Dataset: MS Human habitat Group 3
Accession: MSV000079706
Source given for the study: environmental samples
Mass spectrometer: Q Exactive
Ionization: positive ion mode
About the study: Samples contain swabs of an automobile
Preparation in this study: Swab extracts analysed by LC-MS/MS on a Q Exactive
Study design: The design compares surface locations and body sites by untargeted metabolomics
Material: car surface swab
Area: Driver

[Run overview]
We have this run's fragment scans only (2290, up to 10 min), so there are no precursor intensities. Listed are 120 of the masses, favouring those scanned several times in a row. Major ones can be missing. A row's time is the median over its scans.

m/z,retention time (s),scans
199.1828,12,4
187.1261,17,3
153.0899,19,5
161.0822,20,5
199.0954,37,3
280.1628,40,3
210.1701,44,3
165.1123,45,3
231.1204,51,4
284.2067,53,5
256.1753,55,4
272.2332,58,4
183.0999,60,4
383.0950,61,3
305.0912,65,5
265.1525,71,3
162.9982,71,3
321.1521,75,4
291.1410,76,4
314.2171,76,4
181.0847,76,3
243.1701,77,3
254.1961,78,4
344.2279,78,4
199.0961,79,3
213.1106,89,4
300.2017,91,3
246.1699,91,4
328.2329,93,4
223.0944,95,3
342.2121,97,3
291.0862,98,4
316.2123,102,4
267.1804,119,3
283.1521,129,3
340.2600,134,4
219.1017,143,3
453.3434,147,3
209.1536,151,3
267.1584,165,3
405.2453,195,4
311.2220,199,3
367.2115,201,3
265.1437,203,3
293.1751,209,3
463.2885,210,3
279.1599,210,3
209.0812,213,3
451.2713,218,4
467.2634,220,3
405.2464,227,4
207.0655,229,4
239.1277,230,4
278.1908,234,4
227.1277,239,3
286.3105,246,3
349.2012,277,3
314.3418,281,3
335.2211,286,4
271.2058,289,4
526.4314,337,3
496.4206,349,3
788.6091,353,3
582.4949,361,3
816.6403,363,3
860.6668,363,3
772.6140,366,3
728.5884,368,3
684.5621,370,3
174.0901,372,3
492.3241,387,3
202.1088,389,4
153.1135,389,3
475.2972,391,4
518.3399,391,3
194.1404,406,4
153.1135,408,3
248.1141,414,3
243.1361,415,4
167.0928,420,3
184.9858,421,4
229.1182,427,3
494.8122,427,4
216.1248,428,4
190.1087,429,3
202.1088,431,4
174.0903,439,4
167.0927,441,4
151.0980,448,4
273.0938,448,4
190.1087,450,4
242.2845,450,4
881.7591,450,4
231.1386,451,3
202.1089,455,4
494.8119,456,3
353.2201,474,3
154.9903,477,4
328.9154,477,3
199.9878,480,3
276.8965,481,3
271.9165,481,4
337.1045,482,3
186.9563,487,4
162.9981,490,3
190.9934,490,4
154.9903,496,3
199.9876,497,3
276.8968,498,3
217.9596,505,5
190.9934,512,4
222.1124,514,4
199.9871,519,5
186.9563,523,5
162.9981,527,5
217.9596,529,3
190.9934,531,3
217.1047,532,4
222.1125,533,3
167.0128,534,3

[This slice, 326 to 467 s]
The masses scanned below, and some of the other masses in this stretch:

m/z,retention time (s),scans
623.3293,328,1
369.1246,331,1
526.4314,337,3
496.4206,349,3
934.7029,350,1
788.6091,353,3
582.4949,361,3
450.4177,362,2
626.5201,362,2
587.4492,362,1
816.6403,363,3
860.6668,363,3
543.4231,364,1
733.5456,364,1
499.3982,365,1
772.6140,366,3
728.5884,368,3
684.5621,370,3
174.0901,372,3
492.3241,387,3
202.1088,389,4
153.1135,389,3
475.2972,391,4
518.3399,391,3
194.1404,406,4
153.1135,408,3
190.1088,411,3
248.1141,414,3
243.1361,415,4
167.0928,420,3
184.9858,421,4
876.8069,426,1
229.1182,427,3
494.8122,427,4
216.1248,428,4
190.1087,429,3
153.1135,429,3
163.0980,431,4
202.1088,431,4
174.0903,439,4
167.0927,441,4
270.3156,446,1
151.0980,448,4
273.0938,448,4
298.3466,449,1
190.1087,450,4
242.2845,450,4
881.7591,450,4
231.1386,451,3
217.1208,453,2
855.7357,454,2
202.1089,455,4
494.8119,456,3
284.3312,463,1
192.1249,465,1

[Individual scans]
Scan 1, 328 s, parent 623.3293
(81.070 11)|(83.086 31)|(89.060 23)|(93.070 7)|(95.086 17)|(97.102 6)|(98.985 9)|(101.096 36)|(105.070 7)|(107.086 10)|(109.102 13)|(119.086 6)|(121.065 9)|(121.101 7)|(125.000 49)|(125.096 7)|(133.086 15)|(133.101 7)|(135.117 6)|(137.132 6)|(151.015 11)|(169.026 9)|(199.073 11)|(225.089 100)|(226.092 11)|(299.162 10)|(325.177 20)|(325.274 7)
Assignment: Fragments with one fitting formula: 137.132 C10H17+, 135.117 C10H15+, 125.096 C8H13O+, 121.101 C9H13+, 121.065 C8H9O+, 119.086 C9H11+, 109.102 C8H13+, 107.086 C8H11+, 105.070 C8H9+, 101.096 C6H13O+, 97.102 C7H13+, 95.086 C7H11+, 93.070 C7H9+, 89.060 C4H9O2+, 83.086 C6H11+, 81.070 C6H9+. Possible markers: 89.060 (polyethylene glycol unit). Formula: undetermined. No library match.

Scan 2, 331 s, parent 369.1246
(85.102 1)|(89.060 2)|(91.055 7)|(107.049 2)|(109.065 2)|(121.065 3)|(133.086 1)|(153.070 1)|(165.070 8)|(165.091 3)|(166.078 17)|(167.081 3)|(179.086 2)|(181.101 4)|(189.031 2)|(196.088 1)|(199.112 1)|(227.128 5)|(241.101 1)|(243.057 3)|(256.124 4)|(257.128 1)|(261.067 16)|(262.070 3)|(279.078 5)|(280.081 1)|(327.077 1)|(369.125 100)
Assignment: Ion C21H22O4P+, likely [M+H]+ of C21H21O4P; structure open. (p = 0.97).
Ranked candidates for C21H21O4P [M+H]+: Tri-o-tolyl phosphate, Cc1ccccc1OP(=O)(Oc1ccccc1C)Oc1ccccc1C (0.21); Tris(4-methylphenyl) phosphate, Cc1ccc(OP(=O)(Oc2ccc(C)cc2)Oc2ccc(C)cc2)cc1 (0.15); Tri-m-Tolyl Phosphate, Cc1cccc(OP(=O)(Oc2cccc(C)c2)Oc2cccc(C)c2)c1 (0.11); Cc1ccc(OP(=O)(Oc2cccc(C)c2)Oc2cccc(C)c2)cc1 (0.03); not listed (0.50)
Peak formulas, by exact mass: 85.102: C6H13+; 91.055: C7H7+; 107.049: C7H7O+; 109.065: C7H9O+; 121.065: C8H9O+; 153.070: C12H9+; 165.070: C13H9+; 166.078: C13H10+•; 179.086: C14H11+; 181.101: C14H13+; 189.031: C7H10O4P+; 199.112: C14H15O+; 241.101: C19H13+; 256.124: C20H16+•; 261.067: C14H14O3P+; 279.078: C14H16O4P+ (C7H6 lost); 327.077: C18H16O4P+ (C3H6 lost); 369.125: precursor

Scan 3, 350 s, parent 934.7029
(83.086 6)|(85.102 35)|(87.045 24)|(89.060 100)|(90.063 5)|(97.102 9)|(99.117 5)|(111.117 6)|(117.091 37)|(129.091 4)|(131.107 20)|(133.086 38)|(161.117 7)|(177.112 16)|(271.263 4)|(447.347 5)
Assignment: Ion C47H100NO16+, likely [M+NH4]+ of C47H96O16; structure open. (p = 0.81).
Peak formulas, by exact mass: 83.086: C6H11+; 85.102: C6H13+; 87.045: C4H7O2+; 89.060: C4H9O2+; 97.102: C7H13+; 99.117: C7H15+; 111.117: C8H15+; 117.091: C6H13O2+; 129.091: C7H13O2+; 131.107: C7H15O2+; 161.117: C8H17O3+; 177.112: C8H17O4+; 271.263: C17H35O2+; 447.347: C28H47O4+

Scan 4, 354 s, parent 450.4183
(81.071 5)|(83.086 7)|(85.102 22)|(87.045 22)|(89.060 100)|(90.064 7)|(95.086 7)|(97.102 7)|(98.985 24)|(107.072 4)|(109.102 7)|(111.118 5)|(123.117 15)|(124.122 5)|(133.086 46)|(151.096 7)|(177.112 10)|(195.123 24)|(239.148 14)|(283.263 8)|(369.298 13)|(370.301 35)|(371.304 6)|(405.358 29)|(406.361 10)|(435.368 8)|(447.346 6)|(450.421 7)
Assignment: Fragments with one fitting formula: 123.117 C9H15+, 109.102 C8H13+, 97.102 C7H13+, 95.086 C7H11+, 89.060 C4H9O2+, 87.045 C4H7O2+, 85.102 C6H13+, 83.086 C6H11+, 81.071 C6H9+. Possible markers: 89.060 (polyethylene glycol unit). Formula: undetermined. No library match.

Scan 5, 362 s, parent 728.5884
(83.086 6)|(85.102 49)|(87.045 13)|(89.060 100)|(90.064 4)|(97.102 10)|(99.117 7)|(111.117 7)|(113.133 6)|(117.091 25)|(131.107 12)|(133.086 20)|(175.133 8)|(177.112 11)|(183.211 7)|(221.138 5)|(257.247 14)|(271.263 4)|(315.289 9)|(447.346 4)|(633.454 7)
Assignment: [M+NH4]+ of C38H78O11; a weak lead is CCCCCCCCCCCCOCC(C)OCC(C)OCC(C)OCC(C)OCC(C)OCC(C)OCCOCCOCCOCCO or something close to it. (p = 0.51). Class: Organooxygen compounds.
Peak formulas, by exact mass: 83.086: C6H11+; 85.102: C6H13+; 87.045: C4H7O2+; 97.102: C7H13+; 99.117: C7H15+; 111.117: C8H15+; 113.133: C8H17+; 117.091: C6H13O2+; 131.107: C7H15O2+; 175.133: C9H19O3+; 183.211: C13H27+; 257.247: C16H33O2+; 271.263: C17H35O2+; 315.289: C19H39O3+

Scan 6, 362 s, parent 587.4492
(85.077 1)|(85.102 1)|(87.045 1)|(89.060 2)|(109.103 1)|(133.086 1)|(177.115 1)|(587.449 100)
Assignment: Tentative composition C31H64NaO8+. This ion alone may not settle the call. (p = 0.76).
Peak formulas, by exact mass: 85.102: C6H13+; 87.045: C4H7O2+; 587.449: precursor

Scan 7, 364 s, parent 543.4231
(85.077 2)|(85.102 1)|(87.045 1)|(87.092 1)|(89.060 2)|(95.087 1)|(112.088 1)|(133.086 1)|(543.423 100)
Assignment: Composition C29H60NaO7+; not identified further. This ion alone may not settle the call.

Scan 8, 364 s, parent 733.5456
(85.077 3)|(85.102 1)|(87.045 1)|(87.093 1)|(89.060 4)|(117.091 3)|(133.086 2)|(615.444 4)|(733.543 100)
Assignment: Elutes with scan 5, and the two masses fit one molecule, C38H78O11, as [M+NH4]+ there and [M+Na]+ here. That would make the ion C38H78NaO11+.
Peak formulas, by exact mass: 117.091: C6H13O2+; 615.444: C32H64NaO9+; 733.543: precursor

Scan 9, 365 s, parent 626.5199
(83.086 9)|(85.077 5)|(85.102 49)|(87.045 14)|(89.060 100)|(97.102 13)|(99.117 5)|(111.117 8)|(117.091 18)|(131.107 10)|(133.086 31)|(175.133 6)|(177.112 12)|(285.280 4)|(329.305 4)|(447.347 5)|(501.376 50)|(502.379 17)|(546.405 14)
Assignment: Ion C33H72NO9+, likely [M+NH4]+ of C33H68O9; structure open. A better scan would help confirm this. (p = 0.92).
Peak formulas, by exact mass: 83.086: C6H11+; 85.102: C6H13+; 87.045: C4H7O2+; 97.102: C7H13+; 99.117: C7H15+; 111.117: C8H15+; 117.091: C6H13O2+; 131.107: C7H15O2+; 175.133: C9H19O3+; 285.280: C18H37O2+; 329.305: C20H41O3+

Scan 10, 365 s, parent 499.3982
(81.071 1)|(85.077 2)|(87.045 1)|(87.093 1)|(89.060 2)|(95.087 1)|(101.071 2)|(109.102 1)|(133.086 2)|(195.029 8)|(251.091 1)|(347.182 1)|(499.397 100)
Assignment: Composition C27H56NaO6+; not identified further. This ion alone may not settle the call.

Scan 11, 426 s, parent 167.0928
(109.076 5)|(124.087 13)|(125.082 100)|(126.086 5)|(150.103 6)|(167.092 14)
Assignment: Composition C7H11N4O+; not identified further. (p = 0.98). Class: Organonitrogen compounds.
Peak formulas, by exact mass: 109.076: C6H9N2+ (CH2N2O lost); 124.087: C6H10N3+ (HNCO lost); 125.082: C5H9N4+ (C2H2O lost); 167.092: precursor

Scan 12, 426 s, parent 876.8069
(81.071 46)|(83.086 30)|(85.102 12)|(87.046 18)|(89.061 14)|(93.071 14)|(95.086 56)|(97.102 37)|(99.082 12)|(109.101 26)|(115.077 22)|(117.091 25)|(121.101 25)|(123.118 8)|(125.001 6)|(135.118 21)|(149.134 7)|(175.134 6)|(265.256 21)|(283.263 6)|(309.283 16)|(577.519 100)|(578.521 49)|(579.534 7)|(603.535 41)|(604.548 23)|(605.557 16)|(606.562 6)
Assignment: Tentative composition C55H106NO6+.
Peak formulas, by exact mass: 81.071: C6H9+; 83.086: C6H11+; 85.102: C6H13+; 95.086: C7H11+; 97.102: C7H13+; 109.101: C8H13+; 117.091: C6H13O2+; 121.101: C9H13+; 283.263: C18H35O2+; 577.519: C37H69O4+; 579.534: C37H71O4+; 603.535: C39H71O4+

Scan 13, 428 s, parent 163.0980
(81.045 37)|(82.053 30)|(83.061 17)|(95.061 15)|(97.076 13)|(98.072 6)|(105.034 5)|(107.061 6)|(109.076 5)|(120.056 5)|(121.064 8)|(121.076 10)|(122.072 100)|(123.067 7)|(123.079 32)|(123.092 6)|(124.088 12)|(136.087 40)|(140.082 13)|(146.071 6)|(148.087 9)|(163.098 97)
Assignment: Composition C8H11N4+; not identified further. (p = 1.00).
Peak formulas, by exact mass: 81.045: C4H5N2+ (C4H6N2 lost); 83.061: C4H7N2+ (C4H4N2 lost); 95.061: C5H7N2+ (C3H4N2 lost); 97.076: C5H9N2+ (C3H2N2 lost); 98.072: C4H8N3+ (C4H3N lost); 107.061: C6H7N2+ (C2H4N2 lost); 109.076: C6H9N2+ (C2H2N2 lost); 120.056: C6H6N3+ (C2H5N lost); 121.076: C7H9N2+ (CH2N2 lost); 122.072: C6H8N3+ (C2H3N lost); 123.067: C5H7N4+ (C3H4 lost); 123.079: C6H9N3+•; 123.092: C7H11N2+ (CN2 lost); 124.088: C6H10N3+ (C2HN lost); 136.087: C7H10N3+ (HCN lost); 146.071: C8H8N3+ (NH3 lost); 163.098: precursor

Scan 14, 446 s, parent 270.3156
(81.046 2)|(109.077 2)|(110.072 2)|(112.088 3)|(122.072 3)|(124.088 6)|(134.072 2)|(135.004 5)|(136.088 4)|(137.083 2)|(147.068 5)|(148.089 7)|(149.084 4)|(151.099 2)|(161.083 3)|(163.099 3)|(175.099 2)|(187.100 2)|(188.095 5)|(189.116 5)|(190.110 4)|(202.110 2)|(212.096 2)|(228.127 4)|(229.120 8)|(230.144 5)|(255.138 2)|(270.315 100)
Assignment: Tentative composition C18H40N+.

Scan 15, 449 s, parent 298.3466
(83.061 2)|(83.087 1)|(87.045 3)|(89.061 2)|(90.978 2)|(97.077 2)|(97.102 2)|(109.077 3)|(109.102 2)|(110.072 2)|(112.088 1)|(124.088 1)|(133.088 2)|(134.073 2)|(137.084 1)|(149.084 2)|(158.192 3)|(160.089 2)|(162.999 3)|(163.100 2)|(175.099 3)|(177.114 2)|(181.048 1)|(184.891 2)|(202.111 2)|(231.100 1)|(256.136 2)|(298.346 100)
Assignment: Tentative composition C20H44N+.

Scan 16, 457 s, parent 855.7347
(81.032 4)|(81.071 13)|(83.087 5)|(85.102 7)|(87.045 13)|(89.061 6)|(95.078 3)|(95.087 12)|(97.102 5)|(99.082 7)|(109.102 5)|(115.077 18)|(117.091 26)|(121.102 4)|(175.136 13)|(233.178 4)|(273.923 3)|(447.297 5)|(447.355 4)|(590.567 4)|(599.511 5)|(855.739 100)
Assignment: Tentative composition C53H98NaO6+. The selected precursor is its M+2 isotope peak.

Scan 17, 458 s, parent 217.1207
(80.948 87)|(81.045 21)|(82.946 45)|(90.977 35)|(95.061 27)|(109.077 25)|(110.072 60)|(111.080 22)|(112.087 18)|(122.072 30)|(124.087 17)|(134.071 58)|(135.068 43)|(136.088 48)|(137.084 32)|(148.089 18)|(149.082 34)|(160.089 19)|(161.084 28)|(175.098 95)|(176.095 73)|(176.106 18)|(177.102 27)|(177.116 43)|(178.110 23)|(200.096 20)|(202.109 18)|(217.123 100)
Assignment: Fragments with one fitting formula: 124.087 C6H10N3+, 109.077 C6H9N2+, 95.061 C5H7N2+, 81.045 C4H5N2+. Formula: undetermined. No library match.

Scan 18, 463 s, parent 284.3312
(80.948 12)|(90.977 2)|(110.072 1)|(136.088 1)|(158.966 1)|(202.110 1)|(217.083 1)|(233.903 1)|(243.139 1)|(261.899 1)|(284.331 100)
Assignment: Likely inorganic or metal-containing ion. A better scan would help confirm this. (p = 0.78)

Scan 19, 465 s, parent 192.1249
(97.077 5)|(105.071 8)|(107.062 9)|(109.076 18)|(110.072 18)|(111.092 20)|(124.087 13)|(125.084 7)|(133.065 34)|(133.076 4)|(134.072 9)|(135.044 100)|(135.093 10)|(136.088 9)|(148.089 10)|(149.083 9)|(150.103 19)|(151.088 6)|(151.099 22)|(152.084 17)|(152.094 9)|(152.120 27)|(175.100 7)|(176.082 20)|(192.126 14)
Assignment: Composition C9H14N5+; not identified further. A better scan would help confirm this.

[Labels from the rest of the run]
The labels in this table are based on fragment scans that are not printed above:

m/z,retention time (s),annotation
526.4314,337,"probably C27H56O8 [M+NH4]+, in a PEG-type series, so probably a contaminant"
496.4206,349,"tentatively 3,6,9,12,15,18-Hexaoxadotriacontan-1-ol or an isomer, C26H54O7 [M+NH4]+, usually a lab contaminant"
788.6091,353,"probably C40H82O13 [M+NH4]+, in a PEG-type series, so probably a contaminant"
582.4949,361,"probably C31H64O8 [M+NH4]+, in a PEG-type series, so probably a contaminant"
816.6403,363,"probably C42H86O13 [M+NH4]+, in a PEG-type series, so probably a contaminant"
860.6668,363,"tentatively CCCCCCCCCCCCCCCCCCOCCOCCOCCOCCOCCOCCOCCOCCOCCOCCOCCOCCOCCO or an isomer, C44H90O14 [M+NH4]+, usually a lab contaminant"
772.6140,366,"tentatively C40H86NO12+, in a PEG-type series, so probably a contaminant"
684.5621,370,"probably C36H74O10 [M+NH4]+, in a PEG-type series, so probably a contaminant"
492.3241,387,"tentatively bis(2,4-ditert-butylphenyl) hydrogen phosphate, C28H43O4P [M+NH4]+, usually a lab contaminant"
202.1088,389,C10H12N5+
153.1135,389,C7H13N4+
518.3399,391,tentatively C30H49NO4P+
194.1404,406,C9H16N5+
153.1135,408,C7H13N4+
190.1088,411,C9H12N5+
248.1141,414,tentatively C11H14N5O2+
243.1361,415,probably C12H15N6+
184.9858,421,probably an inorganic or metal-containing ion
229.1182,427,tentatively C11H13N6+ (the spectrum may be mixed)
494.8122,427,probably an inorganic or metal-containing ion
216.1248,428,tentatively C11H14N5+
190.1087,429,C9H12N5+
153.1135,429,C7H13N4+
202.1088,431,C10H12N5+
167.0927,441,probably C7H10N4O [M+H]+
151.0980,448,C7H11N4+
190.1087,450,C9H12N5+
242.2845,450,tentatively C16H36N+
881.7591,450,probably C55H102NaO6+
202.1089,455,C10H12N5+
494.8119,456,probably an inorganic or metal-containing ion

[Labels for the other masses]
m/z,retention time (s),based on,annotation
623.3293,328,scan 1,unknown
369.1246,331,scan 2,probably C21H21O4P [M+H]+
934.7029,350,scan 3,"probably C47H96O16 [M+NH4]+, in a PEG-type series, so probably a contaminant"
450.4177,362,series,"probably an ethoxylated polymer, in a series with steps of C2H4O"
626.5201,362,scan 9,"probably C33H68O9 [M+NH4]+, in a PEG-type series, so probably a contaminant"
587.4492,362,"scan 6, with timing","probably [M+Na]+ of the molecule that gives 582.4949 (C31H64O8), in a PEG-type series, so probably a contaminant"
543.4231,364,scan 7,probably C29H60NaO7+
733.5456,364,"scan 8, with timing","probably [M+Na]+ of the molecule that gives 728.5884 (C38H78O11), usually a lab contaminant"
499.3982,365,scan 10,probably C27H56NaO6+
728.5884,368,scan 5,"tentatively CCCCCCCCCCCCOCC(C)OCC(C)OCC(C)OCC(C)OCC(C)OCC(C)OCCOCCOCCOCCO or an isomer, C38H78O11 [M+NH4]+, usually a lab contaminant"
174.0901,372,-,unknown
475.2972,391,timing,"probably [M+H]+ of the molecule that gives 492.3241 (C28H43O4P), usually a lab contaminant"
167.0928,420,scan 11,C7H11N4O+
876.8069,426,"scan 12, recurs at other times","tentatively C55H106NO6+ (perhaps background, or a peak's tail)"
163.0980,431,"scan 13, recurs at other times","C8H11N4+ (perhaps background, or a peak's tail)"
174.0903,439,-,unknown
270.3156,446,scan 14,tentatively C18H40N+
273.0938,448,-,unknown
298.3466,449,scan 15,tentatively C20H44N+
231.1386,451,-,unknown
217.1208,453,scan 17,unknown
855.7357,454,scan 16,perhaps an isotope peak of C53H98NaO6+
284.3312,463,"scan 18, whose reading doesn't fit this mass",unknown
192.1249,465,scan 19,probably C9H14N5+

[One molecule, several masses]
- At 361 s, 2 masses probably come from one molecule, C31H64O8, in a PEG-type series, so probably a contaminant: 582.4949 [M+NH4]+ and 587.4492 [M+Na]+.
- At 368 s, 2 masses probably come from one molecule, tentatively CCCCCCCCCCCCOCC(C)OCC(C)OCC(C)OCC(C)OCC(C)OCC(C)OCCOCCOCCOCCO or an isomer (C38H78O11), usually a lab contaminant: 728.5884 [M+NH4]+ and 733.5456 [M+Na]+.
- At 387 s, 2 masses probably come from one molecule, tentatively bis(2,4-ditert-butylphenyl) hydrogen phosphate (C28H43O4P), usually a lab contaminant: 492.3241 [M+NH4]+ and 475.2972 [M+H]+.